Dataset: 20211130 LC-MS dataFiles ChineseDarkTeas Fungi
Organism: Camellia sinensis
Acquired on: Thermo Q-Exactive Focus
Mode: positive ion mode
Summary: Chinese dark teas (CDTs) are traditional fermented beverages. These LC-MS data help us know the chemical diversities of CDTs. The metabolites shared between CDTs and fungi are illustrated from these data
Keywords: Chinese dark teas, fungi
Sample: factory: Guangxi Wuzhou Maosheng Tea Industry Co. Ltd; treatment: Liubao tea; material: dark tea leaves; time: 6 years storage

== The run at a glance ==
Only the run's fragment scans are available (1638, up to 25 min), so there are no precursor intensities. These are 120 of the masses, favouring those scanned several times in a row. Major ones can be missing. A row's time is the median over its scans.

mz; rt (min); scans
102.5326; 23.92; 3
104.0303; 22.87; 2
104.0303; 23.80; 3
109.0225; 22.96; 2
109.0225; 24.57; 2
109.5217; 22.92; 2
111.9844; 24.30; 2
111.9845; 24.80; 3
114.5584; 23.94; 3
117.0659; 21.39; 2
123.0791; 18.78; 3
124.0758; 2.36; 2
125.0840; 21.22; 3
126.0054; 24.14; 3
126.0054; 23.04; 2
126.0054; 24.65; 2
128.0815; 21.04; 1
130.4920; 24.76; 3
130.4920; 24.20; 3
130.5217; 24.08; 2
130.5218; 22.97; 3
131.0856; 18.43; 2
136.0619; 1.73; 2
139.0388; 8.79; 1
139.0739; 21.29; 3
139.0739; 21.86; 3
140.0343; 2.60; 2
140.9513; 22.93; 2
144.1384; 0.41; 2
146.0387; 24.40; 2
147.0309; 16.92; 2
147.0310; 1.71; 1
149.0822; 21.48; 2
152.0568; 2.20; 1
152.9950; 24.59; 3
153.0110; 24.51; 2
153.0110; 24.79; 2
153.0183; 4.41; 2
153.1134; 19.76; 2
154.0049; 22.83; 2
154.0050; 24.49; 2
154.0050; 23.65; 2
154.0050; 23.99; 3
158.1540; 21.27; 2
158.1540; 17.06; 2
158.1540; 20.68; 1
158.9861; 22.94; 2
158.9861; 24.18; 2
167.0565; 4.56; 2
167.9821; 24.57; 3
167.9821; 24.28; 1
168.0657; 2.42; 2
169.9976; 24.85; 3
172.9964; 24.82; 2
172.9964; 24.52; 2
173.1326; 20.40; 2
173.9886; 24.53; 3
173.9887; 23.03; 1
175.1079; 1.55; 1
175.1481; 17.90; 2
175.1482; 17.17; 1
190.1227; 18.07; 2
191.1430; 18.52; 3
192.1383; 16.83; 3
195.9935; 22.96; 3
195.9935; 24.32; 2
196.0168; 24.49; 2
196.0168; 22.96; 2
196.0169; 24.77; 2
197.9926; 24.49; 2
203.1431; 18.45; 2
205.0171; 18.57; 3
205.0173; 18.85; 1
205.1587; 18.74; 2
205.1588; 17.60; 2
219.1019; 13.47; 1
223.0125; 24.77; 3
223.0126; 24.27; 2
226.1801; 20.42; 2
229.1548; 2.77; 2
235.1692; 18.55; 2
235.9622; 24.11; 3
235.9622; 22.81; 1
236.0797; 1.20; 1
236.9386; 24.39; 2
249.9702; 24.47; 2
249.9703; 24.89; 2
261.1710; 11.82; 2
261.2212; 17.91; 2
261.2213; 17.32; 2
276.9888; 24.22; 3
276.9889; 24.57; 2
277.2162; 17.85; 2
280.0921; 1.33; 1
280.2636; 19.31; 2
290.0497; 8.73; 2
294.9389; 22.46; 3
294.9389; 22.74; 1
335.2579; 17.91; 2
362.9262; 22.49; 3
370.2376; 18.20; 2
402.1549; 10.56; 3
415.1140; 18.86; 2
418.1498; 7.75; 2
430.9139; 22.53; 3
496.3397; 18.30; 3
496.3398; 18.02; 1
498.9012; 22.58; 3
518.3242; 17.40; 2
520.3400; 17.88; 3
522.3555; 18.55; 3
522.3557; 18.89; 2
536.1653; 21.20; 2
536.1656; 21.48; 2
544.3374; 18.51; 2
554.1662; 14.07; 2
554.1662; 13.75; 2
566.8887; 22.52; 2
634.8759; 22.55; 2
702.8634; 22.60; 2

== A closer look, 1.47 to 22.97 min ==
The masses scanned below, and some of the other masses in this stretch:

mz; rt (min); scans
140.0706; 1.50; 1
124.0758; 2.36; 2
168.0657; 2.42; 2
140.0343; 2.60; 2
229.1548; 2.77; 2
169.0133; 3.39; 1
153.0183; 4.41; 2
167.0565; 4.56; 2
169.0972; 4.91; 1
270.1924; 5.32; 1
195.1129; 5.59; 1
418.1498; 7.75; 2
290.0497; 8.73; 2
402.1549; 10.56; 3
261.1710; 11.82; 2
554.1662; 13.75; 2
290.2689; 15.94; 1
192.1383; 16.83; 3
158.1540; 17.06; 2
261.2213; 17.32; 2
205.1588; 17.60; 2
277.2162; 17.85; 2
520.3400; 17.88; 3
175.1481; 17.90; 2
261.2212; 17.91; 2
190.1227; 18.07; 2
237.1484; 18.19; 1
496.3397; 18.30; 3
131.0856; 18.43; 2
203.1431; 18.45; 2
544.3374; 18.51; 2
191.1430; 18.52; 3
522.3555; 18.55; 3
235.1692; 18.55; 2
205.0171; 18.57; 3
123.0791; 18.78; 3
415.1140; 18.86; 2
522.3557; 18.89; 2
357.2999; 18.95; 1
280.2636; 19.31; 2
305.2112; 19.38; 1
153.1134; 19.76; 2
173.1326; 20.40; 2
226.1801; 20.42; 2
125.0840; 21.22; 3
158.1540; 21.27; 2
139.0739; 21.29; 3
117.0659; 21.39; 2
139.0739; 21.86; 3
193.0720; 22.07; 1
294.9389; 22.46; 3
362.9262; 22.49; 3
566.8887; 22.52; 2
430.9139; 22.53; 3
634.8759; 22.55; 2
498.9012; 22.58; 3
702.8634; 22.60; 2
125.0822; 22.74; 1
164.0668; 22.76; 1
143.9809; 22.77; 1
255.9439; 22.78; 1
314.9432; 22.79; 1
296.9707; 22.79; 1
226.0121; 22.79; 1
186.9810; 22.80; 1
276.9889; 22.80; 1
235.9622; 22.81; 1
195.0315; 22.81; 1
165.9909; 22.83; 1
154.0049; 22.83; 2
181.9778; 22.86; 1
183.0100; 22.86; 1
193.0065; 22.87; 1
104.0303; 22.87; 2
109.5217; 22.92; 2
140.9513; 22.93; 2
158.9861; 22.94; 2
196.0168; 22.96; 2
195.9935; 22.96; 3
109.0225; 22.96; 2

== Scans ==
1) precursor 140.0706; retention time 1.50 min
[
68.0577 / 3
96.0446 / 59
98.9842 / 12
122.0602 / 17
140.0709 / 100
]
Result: Ion C7H10NO2+, likely [M+H]+ of C7H9NO2; structure open. Confidence 0.93.
Assigned peaks: 140.0709 C7H10NO2+ precursor | 122.0602 C7H8NO+ (loss of H2O) | 96.0446 C5H6NO+ (loss of C2H4O)

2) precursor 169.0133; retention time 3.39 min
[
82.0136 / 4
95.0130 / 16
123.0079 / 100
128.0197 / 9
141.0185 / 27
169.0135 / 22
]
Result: The ion is C7H5O5+. Confidence 1.00.
Assigned peaks: 169.0135 C7H5O5+ precursor | 141.0185 C6H5O4+ (loss of CO) | 95.0130 C5H3O2+ (loss of C2H2O3)

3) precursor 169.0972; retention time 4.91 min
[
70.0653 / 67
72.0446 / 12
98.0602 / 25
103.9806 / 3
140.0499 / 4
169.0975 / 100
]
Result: Ion C8H13N2O2+, likely [M+H]+ of C8H12N2O2; structure open. Confidence 0.94.
Assigned peaks: 169.0975 C8H13N2O2+ precursor | 98.0602 C5H8NO+ (loss of C3H5NO) | 72.0446 C3H6NO+ (loss of C5H7NO) | 70.0653 C4H8N+ (loss of C4H5NO2)

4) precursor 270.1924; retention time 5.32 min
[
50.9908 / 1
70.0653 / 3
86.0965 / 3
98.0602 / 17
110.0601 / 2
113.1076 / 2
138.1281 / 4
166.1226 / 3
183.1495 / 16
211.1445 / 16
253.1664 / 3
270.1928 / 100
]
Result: Ion C12H24N5O2+, likely [M+H]+ of C12H23N5O2; structure open. Confidence 0.98. Likely class: Carboxylic acids and derivatives.
Assigned peaks: 270.1928 C12H24N5O2+ precursor | 253.1664 C12H21N4O2+ (loss of NH3) | 211.1445 C11H19N2O2+ (loss of CH5N3) | 183.1495 C10H19N2O+ (loss of C2H5N3O) | 166.1226 C10H16NO+ | 138.1281 C9H16N+ | 113.1076 C6H13N2+ | 110.0601 C6H8NO+ | 98.0602 C5H8NO+ | 86.0965 C5H12N+ | 70.0653 C4H8N+
Chance of each structure for C12H23N5O2 [M+H]+: 44% cyclo(L-Leu-Arg), CC(C)CC1NC(=O)C(CCCNC(=N)N)NC1=O | 7% CCC(C)C1NC(=O)C(CCCNC(=N)N)NC1=O (in silico) | 49% something else

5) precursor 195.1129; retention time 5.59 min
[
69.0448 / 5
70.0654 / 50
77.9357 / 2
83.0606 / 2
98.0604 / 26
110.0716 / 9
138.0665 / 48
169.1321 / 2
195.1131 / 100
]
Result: The ion is C10H15N2O2+. Confidence 1.00. Likely class: Carboxylic acids and derivatives.
Assigned peaks: 195.1131 C10H15N2O2+ precursor | 98.0604 C5H8NO+ (loss of C5H7NO) | 70.0654 C4H8N+ | 69.0448 C3H5N2+

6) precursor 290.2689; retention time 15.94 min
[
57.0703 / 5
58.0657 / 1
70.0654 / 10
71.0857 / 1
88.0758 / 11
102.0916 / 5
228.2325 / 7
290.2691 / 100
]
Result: The ion is C16H36NO3+. Confidence 1.00. Likely class: Organonitrogen compounds.
Assigned peaks: 290.2691 C16H36NO3+ precursor | 228.2325 C14H30NO+ (loss of C2H6O2) | 102.0916 C5H12NO+ | 88.0758 C4H10NO+ | 71.0857 C5H11+ | 70.0654 C4H8N+ | 58.0657 C3H8N+ | 57.0703 C4H9+

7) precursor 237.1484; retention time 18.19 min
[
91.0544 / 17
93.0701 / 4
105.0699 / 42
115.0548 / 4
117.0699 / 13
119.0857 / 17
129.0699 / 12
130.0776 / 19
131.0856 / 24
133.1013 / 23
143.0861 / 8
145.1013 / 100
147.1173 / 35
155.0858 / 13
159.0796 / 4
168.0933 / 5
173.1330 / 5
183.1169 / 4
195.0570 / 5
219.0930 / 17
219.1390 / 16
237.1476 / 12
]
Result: The ion is C14H21O3+. Confidence 1.00.
Assigned peaks: 237.1476 C14H21O3+ precursor | 219.1390 C14H19O2+ (loss of H2O) | 183.1169 C14H15+ (loss of 3 H2O) | 173.1330 C13H17+ (loss of CH2O2 + H2O) | 155.0858 C12H11+ | 147.1173 C11H15+ (loss of C3H6O3) | 145.1013 C11H13+ (loss of C3H8O3) | 143.0861 C11H11+ | 133.1013 C10H13+ | 131.0856 C10H11+ | 130.0776 C10H10+• | 129.0699 C10H9+ | 119.0857 C9H11+ | 117.0699 C9H9+ | 105.0699 C8H9+ | 91.0544 C7H7+

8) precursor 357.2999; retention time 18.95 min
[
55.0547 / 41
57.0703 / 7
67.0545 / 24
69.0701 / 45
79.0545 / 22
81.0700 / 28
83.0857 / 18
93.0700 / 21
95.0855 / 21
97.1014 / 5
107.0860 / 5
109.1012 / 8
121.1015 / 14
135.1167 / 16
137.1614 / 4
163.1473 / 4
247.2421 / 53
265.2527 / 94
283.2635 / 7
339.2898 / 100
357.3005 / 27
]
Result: The ion is C21H41O4+. Confidence 1.00. Likely class: Glycerolipids.
Assigned peaks: 357.3005 C21H41O4+ precursor | 339.2898 C21H39O3+ (loss of H2O) | 283.2635 C18H35O2+ (loss of C3H6O2) | 265.2527 C18H33O+ (loss of C3H8O3) | 247.2421 C18H31+ | 135.1167 C10H15+ | 121.1015 C9H13+ | 109.1012 C8H13+ | 107.0860 C8H11+ | 97.1014 C7H13+ | 95.0855 C7H11+ | 93.0700 C7H9+ | 83.0857 C6H11+ | 81.0700 C6H9+ | 79.0545 C6H7+ | 69.0701 C5H9+ | 67.0545 C5H7+ | 57.0703 C4H9+ | 55.0547 C4H7+

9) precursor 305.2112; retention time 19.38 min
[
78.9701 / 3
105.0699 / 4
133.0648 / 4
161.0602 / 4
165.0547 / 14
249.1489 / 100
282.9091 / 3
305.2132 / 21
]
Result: The ion is C19H29O3+. Confidence 1.00.
Assigned peaks: 305.2132 C19H29O3+ precursor | 249.1489 C15H21O3+ (loss of C4H8) | 165.0547 C9H9O3+ | 161.0602 C10H9O2+ | 133.0648 C9H9O+ | 105.0699 C8H9+

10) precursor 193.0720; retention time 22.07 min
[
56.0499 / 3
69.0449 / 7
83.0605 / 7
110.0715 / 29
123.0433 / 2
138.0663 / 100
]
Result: Ion C8H9N4O2+, likely [M+H]+ of C8H8N4O2; structure open. Confidence 0.72.
Assigned peaks: 138.0663 C6H8N3O+ (loss of C2HNO) | 110.0715 C5H8N3+ (loss of C3HNO2) | 83.0605 C4H7N2+ | 69.0449 C3H5N2+

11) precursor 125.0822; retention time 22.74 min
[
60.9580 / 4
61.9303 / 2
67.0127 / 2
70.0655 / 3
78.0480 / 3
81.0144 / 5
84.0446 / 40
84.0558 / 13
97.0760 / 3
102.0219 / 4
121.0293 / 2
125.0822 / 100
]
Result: Ion formula probably C5H9N4+. This spectrum alone may not be enough to confirm it.

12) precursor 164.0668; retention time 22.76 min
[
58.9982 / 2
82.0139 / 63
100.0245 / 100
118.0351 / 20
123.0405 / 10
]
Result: Reads as magnesium adduct ion (MgC6H10N3O+). Confidence 0.56.

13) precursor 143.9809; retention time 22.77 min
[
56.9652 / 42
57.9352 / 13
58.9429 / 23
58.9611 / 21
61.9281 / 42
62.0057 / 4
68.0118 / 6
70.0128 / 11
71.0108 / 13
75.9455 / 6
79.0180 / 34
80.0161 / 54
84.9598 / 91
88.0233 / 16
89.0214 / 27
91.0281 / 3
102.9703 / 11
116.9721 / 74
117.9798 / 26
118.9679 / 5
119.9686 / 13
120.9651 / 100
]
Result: Reads as inorganic or metal-containing ion. Confidence 0.80.

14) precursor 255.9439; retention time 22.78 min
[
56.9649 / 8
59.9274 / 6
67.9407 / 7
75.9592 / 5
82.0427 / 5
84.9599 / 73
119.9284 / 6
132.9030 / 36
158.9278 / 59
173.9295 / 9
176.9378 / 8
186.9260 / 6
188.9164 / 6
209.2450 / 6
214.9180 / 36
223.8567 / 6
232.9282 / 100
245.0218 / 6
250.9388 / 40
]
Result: Reads as inorganic or metal-containing ion. Confidence 0.80.

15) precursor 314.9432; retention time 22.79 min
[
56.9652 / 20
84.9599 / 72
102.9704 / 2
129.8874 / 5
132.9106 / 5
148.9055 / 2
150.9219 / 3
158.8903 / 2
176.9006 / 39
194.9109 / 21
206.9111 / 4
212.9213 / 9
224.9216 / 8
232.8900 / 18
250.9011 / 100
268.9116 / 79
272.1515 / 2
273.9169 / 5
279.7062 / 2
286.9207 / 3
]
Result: Reads as inorganic or metal-containing ion. Confidence 0.80.

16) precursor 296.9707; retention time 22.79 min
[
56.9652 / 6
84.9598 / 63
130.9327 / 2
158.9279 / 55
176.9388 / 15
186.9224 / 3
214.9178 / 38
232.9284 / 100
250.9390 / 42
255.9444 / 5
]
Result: Reads as inorganic or metal-containing ion. Confidence 0.80.

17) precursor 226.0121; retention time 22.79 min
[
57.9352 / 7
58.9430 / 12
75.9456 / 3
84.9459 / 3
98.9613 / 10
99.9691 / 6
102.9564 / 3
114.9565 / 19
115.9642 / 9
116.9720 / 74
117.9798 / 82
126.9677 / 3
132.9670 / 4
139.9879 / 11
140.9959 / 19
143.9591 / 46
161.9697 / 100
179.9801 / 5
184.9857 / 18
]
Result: Reads as inorganic or metal-containing ion. Confidence 0.80.

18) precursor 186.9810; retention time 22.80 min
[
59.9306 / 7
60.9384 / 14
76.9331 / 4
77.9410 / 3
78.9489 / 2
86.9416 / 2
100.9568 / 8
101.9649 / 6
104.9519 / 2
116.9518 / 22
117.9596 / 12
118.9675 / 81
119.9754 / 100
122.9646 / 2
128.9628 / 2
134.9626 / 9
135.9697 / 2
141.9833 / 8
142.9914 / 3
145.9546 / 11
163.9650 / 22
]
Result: Reads as inorganic or metal-containing ion. Confidence 0.80.

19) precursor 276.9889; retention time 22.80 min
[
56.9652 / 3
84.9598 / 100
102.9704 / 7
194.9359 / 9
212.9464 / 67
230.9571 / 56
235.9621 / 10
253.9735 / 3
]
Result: Reads as inorganic or metal-containing ion. Confidence 0.80.

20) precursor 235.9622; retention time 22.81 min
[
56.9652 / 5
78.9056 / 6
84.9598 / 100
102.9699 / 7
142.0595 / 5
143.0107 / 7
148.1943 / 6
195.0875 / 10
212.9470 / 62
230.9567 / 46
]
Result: Reads as inorganic or metal-containing ion. Confidence 0.80.

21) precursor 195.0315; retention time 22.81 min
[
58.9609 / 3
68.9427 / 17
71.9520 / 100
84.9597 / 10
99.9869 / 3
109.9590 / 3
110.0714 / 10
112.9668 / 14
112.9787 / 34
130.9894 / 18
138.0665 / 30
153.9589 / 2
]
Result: Reads as inorganic or metal-containing ion. Confidence 0.80.

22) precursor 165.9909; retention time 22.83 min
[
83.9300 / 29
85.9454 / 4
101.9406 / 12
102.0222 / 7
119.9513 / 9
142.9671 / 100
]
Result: Reads as inorganic or metal-containing ion. Confidence 0.80.

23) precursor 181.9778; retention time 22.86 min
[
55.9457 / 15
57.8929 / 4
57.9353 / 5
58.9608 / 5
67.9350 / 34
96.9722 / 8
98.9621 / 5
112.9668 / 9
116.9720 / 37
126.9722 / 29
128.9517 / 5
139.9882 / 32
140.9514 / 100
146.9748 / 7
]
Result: Reads as inorganic or metal-containing ion. Confidence 0.80.

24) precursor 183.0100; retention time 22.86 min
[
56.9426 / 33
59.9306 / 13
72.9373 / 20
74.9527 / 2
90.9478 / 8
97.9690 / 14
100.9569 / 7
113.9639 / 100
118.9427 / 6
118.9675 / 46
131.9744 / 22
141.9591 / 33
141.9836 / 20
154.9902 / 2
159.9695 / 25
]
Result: Reads as inorganic or metal-containing ion. Confidence 0.80.

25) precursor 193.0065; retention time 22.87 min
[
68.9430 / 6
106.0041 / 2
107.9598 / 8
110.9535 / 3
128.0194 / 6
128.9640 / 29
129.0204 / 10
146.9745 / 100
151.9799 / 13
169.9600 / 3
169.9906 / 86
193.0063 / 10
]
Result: Reads as inorganic or metal-containing ion. Confidence 0.80.

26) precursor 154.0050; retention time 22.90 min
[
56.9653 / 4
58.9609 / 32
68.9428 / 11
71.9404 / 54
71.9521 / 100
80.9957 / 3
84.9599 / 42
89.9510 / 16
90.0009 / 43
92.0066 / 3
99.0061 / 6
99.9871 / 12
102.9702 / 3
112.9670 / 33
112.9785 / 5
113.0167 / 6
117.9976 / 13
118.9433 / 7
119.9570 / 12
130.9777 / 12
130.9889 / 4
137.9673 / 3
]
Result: Reads as inorganic or metal-containing ion. Confidence 0.80.

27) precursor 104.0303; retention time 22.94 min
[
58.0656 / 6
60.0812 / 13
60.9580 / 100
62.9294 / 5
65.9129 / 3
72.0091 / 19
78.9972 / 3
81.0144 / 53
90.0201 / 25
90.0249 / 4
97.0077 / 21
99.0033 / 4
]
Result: Unassigned.

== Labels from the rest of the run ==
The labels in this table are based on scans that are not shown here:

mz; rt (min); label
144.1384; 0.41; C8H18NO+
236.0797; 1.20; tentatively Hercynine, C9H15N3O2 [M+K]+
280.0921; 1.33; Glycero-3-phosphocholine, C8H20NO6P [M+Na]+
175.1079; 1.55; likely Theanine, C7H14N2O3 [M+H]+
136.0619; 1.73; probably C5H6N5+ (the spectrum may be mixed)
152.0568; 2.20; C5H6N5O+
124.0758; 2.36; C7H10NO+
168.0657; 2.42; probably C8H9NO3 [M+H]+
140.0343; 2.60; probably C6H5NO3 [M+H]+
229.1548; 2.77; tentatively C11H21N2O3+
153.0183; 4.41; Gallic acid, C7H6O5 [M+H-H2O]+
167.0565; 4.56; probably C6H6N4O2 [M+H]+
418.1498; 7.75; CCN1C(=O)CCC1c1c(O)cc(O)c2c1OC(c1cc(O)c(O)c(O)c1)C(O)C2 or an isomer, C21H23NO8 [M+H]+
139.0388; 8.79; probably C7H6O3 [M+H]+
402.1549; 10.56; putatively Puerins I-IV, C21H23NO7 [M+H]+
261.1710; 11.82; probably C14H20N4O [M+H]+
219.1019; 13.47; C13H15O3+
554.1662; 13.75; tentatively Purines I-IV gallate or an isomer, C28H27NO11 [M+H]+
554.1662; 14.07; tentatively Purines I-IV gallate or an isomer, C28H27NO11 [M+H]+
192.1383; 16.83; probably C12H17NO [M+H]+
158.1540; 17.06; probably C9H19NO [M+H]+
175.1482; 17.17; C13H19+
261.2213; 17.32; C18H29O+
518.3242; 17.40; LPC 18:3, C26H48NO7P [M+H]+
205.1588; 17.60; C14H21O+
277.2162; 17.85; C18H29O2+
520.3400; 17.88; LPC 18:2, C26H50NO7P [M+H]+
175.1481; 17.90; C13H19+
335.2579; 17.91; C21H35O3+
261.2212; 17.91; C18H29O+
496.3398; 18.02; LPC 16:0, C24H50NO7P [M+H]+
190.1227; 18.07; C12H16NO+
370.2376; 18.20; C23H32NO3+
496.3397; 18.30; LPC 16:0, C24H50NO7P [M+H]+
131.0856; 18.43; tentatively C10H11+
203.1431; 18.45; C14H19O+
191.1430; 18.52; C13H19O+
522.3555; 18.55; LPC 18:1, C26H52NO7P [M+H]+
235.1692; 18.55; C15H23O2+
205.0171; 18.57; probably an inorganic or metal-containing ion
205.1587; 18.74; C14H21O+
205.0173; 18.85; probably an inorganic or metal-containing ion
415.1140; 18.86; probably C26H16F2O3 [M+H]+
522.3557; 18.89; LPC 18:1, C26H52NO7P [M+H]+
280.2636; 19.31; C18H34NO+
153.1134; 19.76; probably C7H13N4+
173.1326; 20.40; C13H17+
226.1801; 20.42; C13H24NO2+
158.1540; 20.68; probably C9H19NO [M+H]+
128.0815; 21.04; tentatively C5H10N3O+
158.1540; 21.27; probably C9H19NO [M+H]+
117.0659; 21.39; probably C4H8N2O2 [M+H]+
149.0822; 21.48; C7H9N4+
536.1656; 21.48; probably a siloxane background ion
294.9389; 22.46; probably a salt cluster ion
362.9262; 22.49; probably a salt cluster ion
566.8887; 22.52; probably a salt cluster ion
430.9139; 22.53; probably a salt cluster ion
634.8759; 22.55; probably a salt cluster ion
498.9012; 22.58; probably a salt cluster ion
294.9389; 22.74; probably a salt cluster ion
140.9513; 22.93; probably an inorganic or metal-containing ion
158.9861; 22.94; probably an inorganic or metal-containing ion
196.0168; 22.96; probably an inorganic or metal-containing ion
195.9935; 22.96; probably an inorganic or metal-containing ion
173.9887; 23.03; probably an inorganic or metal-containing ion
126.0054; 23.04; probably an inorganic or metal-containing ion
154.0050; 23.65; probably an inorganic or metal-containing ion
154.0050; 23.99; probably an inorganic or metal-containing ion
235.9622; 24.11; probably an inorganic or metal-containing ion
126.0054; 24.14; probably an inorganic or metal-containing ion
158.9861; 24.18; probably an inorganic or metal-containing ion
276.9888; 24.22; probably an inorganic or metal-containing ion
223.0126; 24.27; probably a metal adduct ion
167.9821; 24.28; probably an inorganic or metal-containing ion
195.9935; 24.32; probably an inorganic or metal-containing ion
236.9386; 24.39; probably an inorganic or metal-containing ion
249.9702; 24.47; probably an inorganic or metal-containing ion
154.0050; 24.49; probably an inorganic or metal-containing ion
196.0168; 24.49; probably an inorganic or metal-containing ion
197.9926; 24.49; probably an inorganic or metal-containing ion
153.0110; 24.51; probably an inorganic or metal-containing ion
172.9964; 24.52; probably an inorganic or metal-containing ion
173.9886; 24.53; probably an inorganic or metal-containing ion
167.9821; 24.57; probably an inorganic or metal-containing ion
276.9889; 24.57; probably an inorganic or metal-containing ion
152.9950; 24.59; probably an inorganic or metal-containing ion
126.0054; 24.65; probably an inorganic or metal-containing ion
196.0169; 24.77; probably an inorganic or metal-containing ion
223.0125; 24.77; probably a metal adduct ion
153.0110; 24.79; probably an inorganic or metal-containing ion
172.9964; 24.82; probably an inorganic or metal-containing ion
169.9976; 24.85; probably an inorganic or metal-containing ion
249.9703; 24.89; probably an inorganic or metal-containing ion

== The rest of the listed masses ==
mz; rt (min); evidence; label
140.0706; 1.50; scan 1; probably C7H9NO2 [M+H]+
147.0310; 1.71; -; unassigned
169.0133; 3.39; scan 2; C7H5O5+
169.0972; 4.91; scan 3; probably C8H12N2O2 [M+H]+
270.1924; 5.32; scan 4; probably C12H23N5O2 [M+H]+
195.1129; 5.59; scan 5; C10H15N2O2+
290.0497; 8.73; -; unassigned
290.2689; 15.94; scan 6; C16H36NO3+
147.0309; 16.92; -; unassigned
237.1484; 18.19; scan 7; C14H21O3+
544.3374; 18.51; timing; probably [M+Na]+ of the molecule that gives 522.3555 (LPC 18:1)
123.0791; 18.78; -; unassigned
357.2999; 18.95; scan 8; C21H41O4+
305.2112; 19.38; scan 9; C19H29O3+
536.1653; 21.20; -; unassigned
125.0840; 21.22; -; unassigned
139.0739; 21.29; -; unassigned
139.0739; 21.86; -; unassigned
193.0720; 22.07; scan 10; probably C8H8N4O2 [M+H]+
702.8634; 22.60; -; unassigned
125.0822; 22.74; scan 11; tentatively C5H9N4+
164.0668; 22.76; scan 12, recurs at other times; probably a magnesium adduct ion (perhaps background, or a peak's tail)
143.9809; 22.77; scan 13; probably an inorganic or metal-containing ion
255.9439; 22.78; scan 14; probably an inorganic or metal-containing ion
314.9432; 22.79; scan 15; probably an inorganic or metal-containing ion
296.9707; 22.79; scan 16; probably an inorganic or metal-containing ion
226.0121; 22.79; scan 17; probably an inorganic or metal-containing ion
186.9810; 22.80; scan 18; probably an inorganic or metal-containing ion
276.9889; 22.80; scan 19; probably an inorganic or metal-containing ion
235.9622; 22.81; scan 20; probably an inorganic or metal-containing ion
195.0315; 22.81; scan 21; probably an inorganic or metal-containing ion
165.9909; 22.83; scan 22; probably an inorganic or metal-containing ion
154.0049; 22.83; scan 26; probably an inorganic or metal-containing ion
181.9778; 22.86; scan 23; probably an inorganic or metal-containing ion
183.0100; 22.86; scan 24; probably an inorganic or metal-containing ion
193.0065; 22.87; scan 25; probably an inorganic or metal-containing ion
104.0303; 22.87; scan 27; unassigned
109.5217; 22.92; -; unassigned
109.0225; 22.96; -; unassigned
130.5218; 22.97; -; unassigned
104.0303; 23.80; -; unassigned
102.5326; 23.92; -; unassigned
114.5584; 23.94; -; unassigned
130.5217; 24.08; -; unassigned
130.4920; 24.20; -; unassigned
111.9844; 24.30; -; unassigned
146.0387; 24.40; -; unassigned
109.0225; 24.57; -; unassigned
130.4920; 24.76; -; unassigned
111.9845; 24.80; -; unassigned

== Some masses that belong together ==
- At 18.55 min, 2 masses probably come from one molecule, LPC 18:1 (C26H52NO7P): 522.3555 [M+H]+ and 544.3374 [M+Na]+.